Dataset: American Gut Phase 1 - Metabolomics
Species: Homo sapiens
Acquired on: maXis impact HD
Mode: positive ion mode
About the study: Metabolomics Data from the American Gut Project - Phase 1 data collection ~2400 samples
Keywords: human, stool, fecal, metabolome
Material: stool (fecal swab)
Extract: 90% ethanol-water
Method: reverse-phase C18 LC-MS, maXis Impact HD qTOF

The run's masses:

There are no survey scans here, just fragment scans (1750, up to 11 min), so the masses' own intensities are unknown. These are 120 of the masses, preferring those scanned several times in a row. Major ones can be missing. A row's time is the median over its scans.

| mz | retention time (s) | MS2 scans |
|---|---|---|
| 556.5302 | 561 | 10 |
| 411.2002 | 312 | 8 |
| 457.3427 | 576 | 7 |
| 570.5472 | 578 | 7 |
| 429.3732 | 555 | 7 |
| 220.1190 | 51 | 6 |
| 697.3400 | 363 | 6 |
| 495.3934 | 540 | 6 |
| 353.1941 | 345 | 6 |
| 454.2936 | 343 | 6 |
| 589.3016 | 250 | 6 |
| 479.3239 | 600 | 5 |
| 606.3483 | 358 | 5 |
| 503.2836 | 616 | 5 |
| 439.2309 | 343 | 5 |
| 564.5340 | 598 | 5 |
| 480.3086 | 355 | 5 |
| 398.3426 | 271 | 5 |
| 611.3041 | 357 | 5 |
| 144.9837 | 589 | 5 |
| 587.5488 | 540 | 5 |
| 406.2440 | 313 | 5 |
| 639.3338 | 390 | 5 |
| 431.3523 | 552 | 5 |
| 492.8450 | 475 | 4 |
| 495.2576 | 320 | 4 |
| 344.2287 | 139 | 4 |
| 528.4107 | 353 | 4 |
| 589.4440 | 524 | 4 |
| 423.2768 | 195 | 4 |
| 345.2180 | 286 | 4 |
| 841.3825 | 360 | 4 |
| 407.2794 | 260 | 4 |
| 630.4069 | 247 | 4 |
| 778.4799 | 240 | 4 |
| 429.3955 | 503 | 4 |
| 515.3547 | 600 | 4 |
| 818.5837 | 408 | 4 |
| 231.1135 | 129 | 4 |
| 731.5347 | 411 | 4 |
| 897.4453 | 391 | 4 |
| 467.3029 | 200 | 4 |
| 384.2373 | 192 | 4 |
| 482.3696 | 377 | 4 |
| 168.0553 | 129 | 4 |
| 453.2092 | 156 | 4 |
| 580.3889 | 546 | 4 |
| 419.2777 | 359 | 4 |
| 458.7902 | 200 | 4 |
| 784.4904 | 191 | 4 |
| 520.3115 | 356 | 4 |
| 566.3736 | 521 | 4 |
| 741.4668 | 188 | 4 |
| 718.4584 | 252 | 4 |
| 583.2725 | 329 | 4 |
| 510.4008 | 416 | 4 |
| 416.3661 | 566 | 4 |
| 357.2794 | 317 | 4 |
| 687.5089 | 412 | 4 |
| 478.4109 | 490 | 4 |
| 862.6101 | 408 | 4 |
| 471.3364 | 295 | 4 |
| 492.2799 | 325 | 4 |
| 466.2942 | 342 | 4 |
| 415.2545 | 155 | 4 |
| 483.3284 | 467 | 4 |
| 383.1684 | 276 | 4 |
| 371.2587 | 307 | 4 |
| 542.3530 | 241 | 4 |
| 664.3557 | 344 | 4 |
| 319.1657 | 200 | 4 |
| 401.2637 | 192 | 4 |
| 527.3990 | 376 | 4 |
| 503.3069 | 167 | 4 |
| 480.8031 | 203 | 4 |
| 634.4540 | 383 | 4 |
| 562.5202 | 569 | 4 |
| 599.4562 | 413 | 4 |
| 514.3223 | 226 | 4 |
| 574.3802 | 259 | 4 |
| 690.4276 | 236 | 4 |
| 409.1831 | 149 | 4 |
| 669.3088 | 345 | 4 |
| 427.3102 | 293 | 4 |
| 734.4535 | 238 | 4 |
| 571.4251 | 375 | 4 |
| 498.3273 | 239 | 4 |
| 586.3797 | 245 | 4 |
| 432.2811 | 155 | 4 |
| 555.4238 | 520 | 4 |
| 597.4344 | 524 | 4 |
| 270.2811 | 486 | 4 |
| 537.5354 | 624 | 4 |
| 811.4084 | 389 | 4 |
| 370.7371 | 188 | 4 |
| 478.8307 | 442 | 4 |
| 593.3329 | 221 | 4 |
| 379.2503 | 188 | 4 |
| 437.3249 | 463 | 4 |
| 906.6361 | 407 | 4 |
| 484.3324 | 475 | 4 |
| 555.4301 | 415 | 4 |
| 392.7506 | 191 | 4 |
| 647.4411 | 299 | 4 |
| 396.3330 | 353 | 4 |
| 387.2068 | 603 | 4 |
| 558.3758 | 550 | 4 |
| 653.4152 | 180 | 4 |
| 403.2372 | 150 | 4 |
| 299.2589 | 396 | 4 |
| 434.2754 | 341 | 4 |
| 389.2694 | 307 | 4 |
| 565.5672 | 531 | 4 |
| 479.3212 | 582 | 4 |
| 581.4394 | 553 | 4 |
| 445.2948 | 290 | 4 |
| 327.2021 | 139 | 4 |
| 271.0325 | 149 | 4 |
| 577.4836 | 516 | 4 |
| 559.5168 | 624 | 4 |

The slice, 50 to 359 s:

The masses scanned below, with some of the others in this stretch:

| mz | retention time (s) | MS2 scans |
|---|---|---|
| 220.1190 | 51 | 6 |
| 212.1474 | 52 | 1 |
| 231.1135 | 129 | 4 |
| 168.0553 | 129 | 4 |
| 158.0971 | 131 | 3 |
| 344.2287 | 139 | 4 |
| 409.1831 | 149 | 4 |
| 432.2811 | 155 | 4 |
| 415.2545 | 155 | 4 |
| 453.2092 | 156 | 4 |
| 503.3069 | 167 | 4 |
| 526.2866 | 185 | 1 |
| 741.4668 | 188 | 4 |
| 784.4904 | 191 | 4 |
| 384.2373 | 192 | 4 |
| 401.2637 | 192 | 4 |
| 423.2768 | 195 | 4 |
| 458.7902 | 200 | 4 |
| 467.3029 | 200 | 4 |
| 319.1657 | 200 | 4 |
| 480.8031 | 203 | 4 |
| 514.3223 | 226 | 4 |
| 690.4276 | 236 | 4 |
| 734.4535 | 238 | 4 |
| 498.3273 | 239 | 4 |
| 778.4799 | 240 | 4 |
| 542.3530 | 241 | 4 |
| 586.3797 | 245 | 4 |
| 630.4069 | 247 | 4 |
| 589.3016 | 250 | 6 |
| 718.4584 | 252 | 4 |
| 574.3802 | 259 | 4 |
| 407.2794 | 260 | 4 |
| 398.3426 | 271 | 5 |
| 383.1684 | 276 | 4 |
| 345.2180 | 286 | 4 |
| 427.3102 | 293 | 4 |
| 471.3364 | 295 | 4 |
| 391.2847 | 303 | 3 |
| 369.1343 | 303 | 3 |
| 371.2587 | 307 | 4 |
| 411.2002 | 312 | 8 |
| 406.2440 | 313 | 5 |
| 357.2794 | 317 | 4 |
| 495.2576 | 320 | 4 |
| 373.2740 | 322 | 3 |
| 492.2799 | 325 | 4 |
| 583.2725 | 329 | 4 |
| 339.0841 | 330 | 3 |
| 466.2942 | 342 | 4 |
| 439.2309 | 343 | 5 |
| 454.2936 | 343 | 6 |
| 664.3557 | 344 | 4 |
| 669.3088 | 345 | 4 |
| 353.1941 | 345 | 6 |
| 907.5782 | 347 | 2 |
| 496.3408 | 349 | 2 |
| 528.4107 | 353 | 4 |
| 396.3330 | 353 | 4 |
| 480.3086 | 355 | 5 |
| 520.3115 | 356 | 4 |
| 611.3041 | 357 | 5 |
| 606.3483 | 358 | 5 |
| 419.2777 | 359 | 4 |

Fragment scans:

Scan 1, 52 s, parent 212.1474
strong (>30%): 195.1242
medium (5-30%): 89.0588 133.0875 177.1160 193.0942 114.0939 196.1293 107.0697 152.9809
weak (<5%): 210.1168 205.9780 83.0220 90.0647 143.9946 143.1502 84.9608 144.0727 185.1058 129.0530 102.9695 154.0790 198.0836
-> Fragments with one fitting formula: 107.0697 C4H11O3+.

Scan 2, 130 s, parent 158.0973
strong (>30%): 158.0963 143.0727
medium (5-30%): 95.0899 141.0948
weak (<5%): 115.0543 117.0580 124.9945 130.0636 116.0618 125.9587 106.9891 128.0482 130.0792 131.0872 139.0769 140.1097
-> Tentative composition C11H12N+. Possibly formed in the source.
Annotated peaks:
- 158.0963 C11H12N+ precursor
- 143.0727 C10H9N+•
- 117.0580 C8H7N+•
- 116.0618 C9H8+•
- 115.0543 C9H7+ loss of C2H5N

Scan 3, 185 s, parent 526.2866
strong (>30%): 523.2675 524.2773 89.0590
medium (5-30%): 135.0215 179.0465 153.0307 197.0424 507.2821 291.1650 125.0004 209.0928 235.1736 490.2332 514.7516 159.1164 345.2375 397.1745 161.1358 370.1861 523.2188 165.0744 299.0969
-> Fragments with one fitting formula: 159.1164 C12H15+, 89.0590 C4H9O2+.

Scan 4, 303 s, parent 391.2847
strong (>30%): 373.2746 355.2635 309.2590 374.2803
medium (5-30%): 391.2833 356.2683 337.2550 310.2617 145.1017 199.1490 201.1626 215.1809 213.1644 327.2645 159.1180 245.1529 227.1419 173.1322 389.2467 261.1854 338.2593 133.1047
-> Tentative: 12-Ketolithocholic acid (C24H38O4, [M+H]+), CC(CCC(=O)O)C1CCC2C3CCC4CC(O)CCC4(C)C3CC(=O)C12C, or a close isomer.
Annotated peaks:
- 391.2833 C24H39O4+ precursor
- 373.2746 C24H37O3+ loss of H2O
- 355.2635 C24H35O2+ loss of 2 H2O
- 261.1854 C17H25O2+
- 245.1529 C16H21O2+
- 213.1644 C16H21+
- 201.1626 C15H21+
- 145.1017 C11H13+

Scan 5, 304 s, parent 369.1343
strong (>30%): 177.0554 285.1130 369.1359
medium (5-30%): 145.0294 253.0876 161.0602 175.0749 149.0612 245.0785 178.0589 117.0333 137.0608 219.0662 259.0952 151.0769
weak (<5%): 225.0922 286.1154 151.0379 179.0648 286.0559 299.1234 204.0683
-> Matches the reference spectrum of curcumin. Formula C21H20O6, ion [M+H]+, structure COc1cc(C=CC(=O)CC(=O)C=Cc2ccc(O)c(OC)c2)ccc1O. The isomer COc1cc(C=CC(=O)C=C(O)C=Cc2ccc(O)c(OC)c2)ccc1O fits about as well.
Annotated peaks:
- 369.1359 C21H21O6+ precursor
- 285.1130 C17H17O4+ loss of C4H4O2
- 259.0952 C15H15O4+
- 177.0554 C10H9O3+
- 175.0749 C11H11O2+
- 161.0602 C10H9O2+
- 151.0379 C8H7O3+
- 117.0333 C8H5O+

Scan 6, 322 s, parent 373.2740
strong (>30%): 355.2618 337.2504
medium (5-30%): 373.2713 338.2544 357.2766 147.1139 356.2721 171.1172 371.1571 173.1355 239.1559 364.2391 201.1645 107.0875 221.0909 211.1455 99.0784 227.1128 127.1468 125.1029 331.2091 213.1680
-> Composition C24H37O3+; not identified further.
Annotated peaks:
- 373.2713 C24H37O3+ precursor
- 356.2721 C24H36O2+•
- 355.2618 C24H35O2+ loss of H2O
- 337.2504 C24H33O+ loss of 2 H2O
- 201.1645 C15H21+
- 171.1172 C13H15+

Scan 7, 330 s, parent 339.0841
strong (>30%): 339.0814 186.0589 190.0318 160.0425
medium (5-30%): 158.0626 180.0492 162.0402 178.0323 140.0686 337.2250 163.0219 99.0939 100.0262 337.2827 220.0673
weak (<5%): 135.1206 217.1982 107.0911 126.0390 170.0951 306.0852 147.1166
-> [M+H]+ of C15H18N2O3S2; best candidate, uncertain: Pyochelin Methyl Ester, COC(=O)C1CSC(C2CSC(c3ccccc3O)=N2)N1C.
Annotated peaks:
- 339.0814 C15H19N2O3S2+ precursor
- 190.0318 C10H8NOS+
- 186.0589 C8H12NO2S+
- 178.0323 C9H8NOS+
- 170.0951 C12H12N+
- 162.0402 C6H12NS2+
- 160.0425 C6H10NO2S+
- 158.0626 C7H12NOS+
- 147.1166 C11H15+
Chance of each structure for C15H18N2O3S2 [M+H]+:
- 0.50 Pyochelin Methyl Ester, COC(=O)C1CSC(C2CSC(c3ccccc3O)=N2)N1C
- 0.22 Thiazostatin B, CN1C(C2CSC(c3ccccc3O)=N2)SCC1(C)C(=O)O
- 0.28 none of these

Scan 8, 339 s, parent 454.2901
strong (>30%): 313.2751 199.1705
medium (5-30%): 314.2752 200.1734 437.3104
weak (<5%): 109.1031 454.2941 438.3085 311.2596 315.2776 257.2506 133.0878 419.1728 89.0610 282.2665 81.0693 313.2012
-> Level 3: LPE 16:0 | C21H44NO7P | [M+H]+. The spectrum gives chain length, not branching or attachment site.

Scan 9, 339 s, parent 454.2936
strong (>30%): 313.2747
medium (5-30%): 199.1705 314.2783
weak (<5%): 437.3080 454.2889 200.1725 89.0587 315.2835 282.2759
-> Fragments are those of a lysophosphatidylethanolamine. Mass fits LPE 16:0, C21H44NO7P, as [M+H]+.
Annotated peaks:
- 454.2889 C21H45NO7P+ precursor
- 313.2747 C19H37O3+

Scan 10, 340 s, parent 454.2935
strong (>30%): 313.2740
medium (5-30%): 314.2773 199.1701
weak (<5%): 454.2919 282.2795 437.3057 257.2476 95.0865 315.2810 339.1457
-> Fragments are those of a lysophosphatidylethanolamine. Mass fits LPE 16:0, C21H44NO7P, as [M+H]+. Branching and the place of the chain on the backbone are not determined.
Annotated peaks:
- 454.2919 C21H45NO7P+ precursor
- 313.2740 C19H37O3+
- 199.1701 C12H23O2+

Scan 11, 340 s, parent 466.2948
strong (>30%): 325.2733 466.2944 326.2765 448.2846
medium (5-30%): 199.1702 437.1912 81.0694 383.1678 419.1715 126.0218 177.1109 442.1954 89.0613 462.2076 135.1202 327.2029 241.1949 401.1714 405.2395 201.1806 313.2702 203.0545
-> Fragments are those of a lysophosphatidylethanolamine. Mass fits LPE 17:1, C22H44NO7P, as [M+H]+. Double-bond position and branching are not determined.
Annotated peaks:
- 466.2944 C22H45NO7P+ precursor
- 405.2395 C20H38O6P+ loss of C2H7NO
- 325.2733 C20H37O3+
- 241.1949 C18H25+
- 177.1109 C8H17O4+
- 81.0694 C6H9+

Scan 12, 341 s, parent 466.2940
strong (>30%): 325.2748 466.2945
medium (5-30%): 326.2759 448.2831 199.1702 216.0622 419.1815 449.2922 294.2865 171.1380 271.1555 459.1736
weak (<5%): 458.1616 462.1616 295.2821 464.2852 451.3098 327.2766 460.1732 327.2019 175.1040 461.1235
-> lysophosphatidylethanolamine; LPE 17:1; C22H44NO7P; [M+H]+. Double-bond position and branching are not determined.
Annotated peaks:
- 466.2945 C22H45NO7P+ precursor
- 448.2831 C22H43NO6P+ loss of H2O
- 325.2748 C20H37O3+
- 216.0622 C5H15NO6P+
- 171.1380 C10H19O2+

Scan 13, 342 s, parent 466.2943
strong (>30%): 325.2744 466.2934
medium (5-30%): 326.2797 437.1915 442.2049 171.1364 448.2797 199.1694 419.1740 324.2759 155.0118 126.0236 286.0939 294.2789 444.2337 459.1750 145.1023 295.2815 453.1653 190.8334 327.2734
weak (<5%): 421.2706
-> Level 3: LPE 17:1 | C22H44NO7P | [M+H]+.
Annotated peaks:
- 448.2797 C22H43NO6P+ loss of H2O
- 421.2706 C21H42O6P+ loss of CH3NO
- 325.2744 C20H37O3+
- 294.2789 C19H36NO+
- 199.1694 C12H23O2+

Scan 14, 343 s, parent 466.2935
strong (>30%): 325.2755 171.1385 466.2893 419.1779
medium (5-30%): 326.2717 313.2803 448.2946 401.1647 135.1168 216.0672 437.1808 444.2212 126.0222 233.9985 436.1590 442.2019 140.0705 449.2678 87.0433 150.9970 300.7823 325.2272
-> Fragments are those of a lysophosphatidylethanolamine. Mass fits LPE 17:1, C22H44NO7P, as [M+H]+.
Annotated peaks:
- 466.2893 C22H45NO7P+ precursor
- 449.2678 C22H42O7P+ loss of NH3
- 171.1385 C10H19O2+
- 140.0705 C7H10NO2+
- 135.1168 C10H15+
- 87.0433 C4H7O2+

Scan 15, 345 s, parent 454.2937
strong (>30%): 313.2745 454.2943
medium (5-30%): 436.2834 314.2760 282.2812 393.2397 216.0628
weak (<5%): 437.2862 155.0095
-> [M+H]+ of LPE 16:0, C21H44NO7P (rule-based lipid annotation).
Annotated peaks:
- 454.2943 C21H45NO7P+ precursor
- 436.2834 C21H43NO6P+ loss of H2O
- 393.2397 C19H38O6P+ loss of C2H7NO
- 313.2745 C19H37O3+
- 216.0628 C5H15NO6P+

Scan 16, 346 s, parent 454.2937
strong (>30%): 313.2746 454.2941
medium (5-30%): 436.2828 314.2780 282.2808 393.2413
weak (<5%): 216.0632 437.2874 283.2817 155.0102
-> [M+H]+ of LPE 16:0, C21H44NO7P (rule-based lipid annotation). The spectrum gives chain length, not branching or attachment site.
Annotated peaks:
- 454.2941 C21H45NO7P+ precursor
- 436.2828 C21H43NO6P+ loss of H2O
- 393.2413 C19H38O6P+ loss of C2H7NO
- 313.2746 C19H37O3+
- 216.0632 C5H15NO6P+

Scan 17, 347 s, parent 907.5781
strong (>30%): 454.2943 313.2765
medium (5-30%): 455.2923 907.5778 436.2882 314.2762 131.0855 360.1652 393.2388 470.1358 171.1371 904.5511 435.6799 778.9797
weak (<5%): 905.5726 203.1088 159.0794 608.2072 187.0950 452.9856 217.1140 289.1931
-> Comes out with scan 8, and together they fit one molecule, C21H44NO7P, as [M+H]+ there and [2M+H]+ here. So this ion is probably C42H89N2O14P2+.
Annotated peaks:
- 187.0950 C9H15O4+
- 171.1371 C10H19O2+
- 159.0794 C11H11O+
- 131.0855 C10H11+

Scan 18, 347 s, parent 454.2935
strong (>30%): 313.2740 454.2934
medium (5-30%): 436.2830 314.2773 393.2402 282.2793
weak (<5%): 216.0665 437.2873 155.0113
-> Lipid: LPE 16:0 (C21H44NO7P, [M+H]+). Branching and the place of the chain on the backbone are not determined.
Annotated peaks:
- 454.2934 C21H45NO7P+ precursor
- 436.2830 C21H43NO6P+ loss of H2O
- 393.2402 C19H38O6P+ loss of C2H7NO
- 313.2740 C19H37O3+
- 282.2793 C18H36NO+

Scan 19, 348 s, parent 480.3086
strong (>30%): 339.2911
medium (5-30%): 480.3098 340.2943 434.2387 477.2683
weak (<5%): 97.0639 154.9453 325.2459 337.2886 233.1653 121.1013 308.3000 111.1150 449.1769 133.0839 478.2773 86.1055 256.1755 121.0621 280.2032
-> Lipid: LPE 18:1 (C23H46NO7P, [M+H]+). Double-bond position and branching are not determined.
Annotated peaks:
- 480.3098 C23H47NO7P+ precursor
- 97.0639 C6H9O+

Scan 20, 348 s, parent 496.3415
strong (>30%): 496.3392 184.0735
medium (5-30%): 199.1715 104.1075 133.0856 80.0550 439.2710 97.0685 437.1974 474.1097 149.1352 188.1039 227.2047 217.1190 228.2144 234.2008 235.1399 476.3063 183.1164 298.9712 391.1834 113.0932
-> [M+H]+ of LPC 16:0, C24H50NO7P (rule-based lipid annotation).
Annotated peaks:
- 496.3392 C24H51NO7P+ precursor
- 184.0735 C5H15NO4P+
- 183.1164 C14H15+
- 104.1075 C5H14NO+

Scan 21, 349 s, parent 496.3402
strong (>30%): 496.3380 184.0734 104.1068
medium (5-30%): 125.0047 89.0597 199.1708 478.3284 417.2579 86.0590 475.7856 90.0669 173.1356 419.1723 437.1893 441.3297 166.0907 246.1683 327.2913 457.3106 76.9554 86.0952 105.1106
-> Level 3: LPC 16:0 | C24H50NO7P | [M+H]+. The spectrum gives chain length, not branching or attachment site.
Annotated peaks:
- 496.3380 C24H51NO7P+ precursor
- 478.3284 C24H49NO6P+ loss of H2O
- 246.1683 C12H24NO4+
- 184.0734 C5H15NO4P+
- 104.1068 C5H14NO+
- 86.0590 C4H8NO+

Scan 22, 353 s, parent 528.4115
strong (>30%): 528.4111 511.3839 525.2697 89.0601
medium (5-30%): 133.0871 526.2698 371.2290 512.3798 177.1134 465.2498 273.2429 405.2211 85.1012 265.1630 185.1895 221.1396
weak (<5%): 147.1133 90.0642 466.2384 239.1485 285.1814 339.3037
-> Composition C26H58NO9+; not identified further.
Annotated peaks:
- 528.4111 C26H58NO9+ precursor
- 512.3798 C25H54NO9+ loss of CH4
- 511.3839 C26H55O9+ loss of NH3
- 371.2290 C16H35O9+
- 273.2429 C16H33O3+
- 265.1630 C12H25O6+
- 239.1485 C10H23O6+
- 185.1895 C12H25O+
- 177.1134 C11H15NO+•
- 89.0601 C4H9O2+
- 85.1012 C6H13+

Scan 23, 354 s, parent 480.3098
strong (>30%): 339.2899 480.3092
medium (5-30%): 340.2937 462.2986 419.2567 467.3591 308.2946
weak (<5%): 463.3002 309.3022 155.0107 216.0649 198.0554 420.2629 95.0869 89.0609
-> [M+H]+ of LPE 18:1, C23H46NO7P (rule-based lipid annotation).
Annotated peaks:
- 480.3092 C23H47NO7P+ precursor
- 462.2986 C23H45NO6P+ loss of H2O
- 419.2567 C21H40O6P+ loss of C2H7NO
- 339.2899 C21H39O3+
- 308.2946 C20H38NO+

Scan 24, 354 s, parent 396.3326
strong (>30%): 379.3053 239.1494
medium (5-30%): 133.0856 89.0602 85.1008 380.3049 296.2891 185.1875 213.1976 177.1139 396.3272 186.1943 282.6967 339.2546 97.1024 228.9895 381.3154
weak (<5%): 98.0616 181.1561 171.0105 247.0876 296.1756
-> Likely formula C20H42O6 ([M+NH4]+, ion C20H46NO6+).
Annotated peaks:
- 396.3272 C20H46NO6+ precursor
- 379.3053 C20H43O6+ loss of NH3
- 239.1494 C10H23O6+
- 89.0602 C4H9O2+
- 85.1008 C6H13+
Chance of each structure for C20H42O6 [M+NH4]+:
- 0.35 2-[2-[2-[2-(2-decoxyethoxy)ethoxy]ethoxy]ethoxy]ethanol, CCCCCCCCCCOCCOCCOCCOCCOCCO
- 0.11 CC(C)CCCCCCCOCCOCCOCCOCCOCCO
- 0.05 CCCCCCC(C)CCOCCOCCOCCOCCOCCO
- 0.05 CCCCC(C)CCCCOCCOCCOCCOCCOCCO
- 0.05 CCCCCCCC(C)COCCOCCOCCOCCOCCO
- 0.39 none of these

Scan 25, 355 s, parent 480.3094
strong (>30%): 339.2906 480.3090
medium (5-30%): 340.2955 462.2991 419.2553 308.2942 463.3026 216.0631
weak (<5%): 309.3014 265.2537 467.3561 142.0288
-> LPE 18:1, C23H46NO7P, [M+H]+; lysophosphatidylethanolamine by its class-specific fragments.
Annotated peaks:
- 480.3090 C23H47NO7P+ precursor
- 462.2991 C23H45NO6P+ loss of H2O
- 419.2553 C21H40O6P+ loss of C2H7NO
- 339.2906 C21H39O3+
- 308.2942 C20H38NO+
- 216.0631 C5H15NO6P+

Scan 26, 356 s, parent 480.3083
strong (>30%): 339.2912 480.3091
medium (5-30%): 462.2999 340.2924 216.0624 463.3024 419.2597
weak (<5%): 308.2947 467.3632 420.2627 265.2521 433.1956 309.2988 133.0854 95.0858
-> LPE 18:1, C23H46NO7P, [M+H]+; lysophosphatidylethanolamine by its class-specific fragments.
Annotated peaks:
- 480.3091 C23H47NO7P+ precursor
- 462.2999 C23H45NO6P+ loss of H2O
- 308.2947 C20H38NO+
- 216.0624 C5H15NO6P+

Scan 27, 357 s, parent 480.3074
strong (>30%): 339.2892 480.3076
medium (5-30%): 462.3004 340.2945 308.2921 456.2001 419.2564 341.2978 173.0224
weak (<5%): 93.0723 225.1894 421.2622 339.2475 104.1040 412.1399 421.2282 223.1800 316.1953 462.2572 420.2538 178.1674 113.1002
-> Level 3: LPE 18:1 | C23H46NO7P | [M+H]+.
Annotated peaks:
- 480.3076 C23H47NO7P+ precursor
- 419.2564 C21H40O6P+ loss of C2H7NO
- 339.2892 C21H39O3+

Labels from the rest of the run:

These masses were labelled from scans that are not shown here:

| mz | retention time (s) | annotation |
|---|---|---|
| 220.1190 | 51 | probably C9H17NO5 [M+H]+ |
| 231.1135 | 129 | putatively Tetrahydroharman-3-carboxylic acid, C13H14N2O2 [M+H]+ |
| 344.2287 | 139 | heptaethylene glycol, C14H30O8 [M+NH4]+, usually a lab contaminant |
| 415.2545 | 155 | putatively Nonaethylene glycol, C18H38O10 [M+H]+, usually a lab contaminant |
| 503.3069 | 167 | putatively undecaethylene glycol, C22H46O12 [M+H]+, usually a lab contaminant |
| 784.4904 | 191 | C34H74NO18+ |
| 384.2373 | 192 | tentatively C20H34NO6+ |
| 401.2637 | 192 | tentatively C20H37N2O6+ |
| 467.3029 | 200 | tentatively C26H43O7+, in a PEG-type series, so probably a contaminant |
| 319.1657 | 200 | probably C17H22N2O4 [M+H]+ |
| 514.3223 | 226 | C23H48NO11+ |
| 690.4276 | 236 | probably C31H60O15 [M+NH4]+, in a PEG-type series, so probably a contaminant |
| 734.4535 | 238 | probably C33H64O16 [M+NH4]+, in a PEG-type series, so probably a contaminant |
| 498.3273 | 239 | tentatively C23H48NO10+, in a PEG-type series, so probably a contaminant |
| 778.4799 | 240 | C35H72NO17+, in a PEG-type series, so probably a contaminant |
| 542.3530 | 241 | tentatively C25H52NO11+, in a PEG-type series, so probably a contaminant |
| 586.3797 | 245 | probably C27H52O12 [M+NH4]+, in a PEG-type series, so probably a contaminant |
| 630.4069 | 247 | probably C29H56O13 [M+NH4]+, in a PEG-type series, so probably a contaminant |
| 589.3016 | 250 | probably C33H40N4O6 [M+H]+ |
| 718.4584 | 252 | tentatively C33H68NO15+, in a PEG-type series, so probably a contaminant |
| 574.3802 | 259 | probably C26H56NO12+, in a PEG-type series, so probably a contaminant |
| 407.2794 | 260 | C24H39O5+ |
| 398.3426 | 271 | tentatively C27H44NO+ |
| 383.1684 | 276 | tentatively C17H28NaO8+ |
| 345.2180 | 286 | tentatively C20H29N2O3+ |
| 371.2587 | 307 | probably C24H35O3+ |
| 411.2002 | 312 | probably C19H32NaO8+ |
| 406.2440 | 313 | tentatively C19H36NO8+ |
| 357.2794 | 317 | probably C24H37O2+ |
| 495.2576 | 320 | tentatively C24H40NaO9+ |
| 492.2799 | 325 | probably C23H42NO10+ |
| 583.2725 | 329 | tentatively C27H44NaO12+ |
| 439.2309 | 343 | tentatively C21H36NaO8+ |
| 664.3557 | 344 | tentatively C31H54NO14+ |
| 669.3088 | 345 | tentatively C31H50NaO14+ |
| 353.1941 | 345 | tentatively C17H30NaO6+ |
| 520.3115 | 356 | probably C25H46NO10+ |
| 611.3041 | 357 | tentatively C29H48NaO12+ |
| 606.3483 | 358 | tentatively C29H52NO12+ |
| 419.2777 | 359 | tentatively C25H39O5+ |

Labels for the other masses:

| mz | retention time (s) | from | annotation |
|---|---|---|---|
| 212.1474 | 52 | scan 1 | unlabelled |
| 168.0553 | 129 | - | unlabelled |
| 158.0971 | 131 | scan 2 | tentatively C11H12N+ |
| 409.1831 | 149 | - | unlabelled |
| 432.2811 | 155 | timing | probably [M+NH4]+ of the molecule that gives 415.2545 (putatively Nonaethylene glycol), usually a lab contaminant |
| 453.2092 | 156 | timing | probably [M+K]+ of the molecule that gives 415.2545 (putatively Nonaethylene glycol), usually a lab contaminant |
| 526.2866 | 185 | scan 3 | unlabelled |
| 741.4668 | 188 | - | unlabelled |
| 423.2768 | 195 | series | probably a PEG-type polymer or detergent, one of a series 44.026 Da apart in neutral mass |
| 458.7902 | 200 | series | probably a PEG-type polymer or detergent, one of a series 44.026 Da apart in neutral mass |
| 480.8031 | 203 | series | probably a PEG-type polymer or detergent, one of a series 44.026 Da apart in neutral mass |
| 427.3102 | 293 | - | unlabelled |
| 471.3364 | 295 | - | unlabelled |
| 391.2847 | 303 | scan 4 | tentatively 12-Ketolithocholic acid or an isomer, C24H38O4 [M+H]+ |
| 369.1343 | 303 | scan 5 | putatively curcumin or an isomer, C21H20O6 [M+H]+ |
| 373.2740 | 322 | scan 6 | C24H37O3+ |
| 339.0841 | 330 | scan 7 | tentatively Pyochelin Methyl Ester, C15H18N2O3S2 [M+H]+ |
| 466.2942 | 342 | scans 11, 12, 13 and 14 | LPE 17:1, C22H44NO7P [M+H]+ |
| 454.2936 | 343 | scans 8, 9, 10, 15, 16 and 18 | LPE 16:0, C21H44NO7P [M+H]+ |
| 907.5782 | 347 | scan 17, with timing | probably [2M+H]+ of the molecule that gives 454.2936 (LPE 16:0) |
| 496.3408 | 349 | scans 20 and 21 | LPC 16:0, C24H50NO7P [M+H]+ |
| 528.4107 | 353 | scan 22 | C26H58NO9+, in a PEG-type series, so probably a contaminant |
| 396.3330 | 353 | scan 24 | probably C20H42O6 [M+NH4]+, in a PEG-type series, so probably a contaminant |
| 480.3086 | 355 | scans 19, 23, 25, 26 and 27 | LPE 18:1, C23H46NO7P [M+H]+ |

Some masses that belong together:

- At 155 s, 3 masses probably come from one molecule, putatively Nonaethylene glycol (C18H38O10), usually a lab contaminant: 415.2545 [M+H]+, 432.2811 [M+NH4]+ and 453.2092 [M+K]+.
- At 343 s, 2 masses probably come from one molecule, LPE 16:0 (C21H44NO7P): 454.2936 [M+H]+ and 907.5782 [2M+H]+.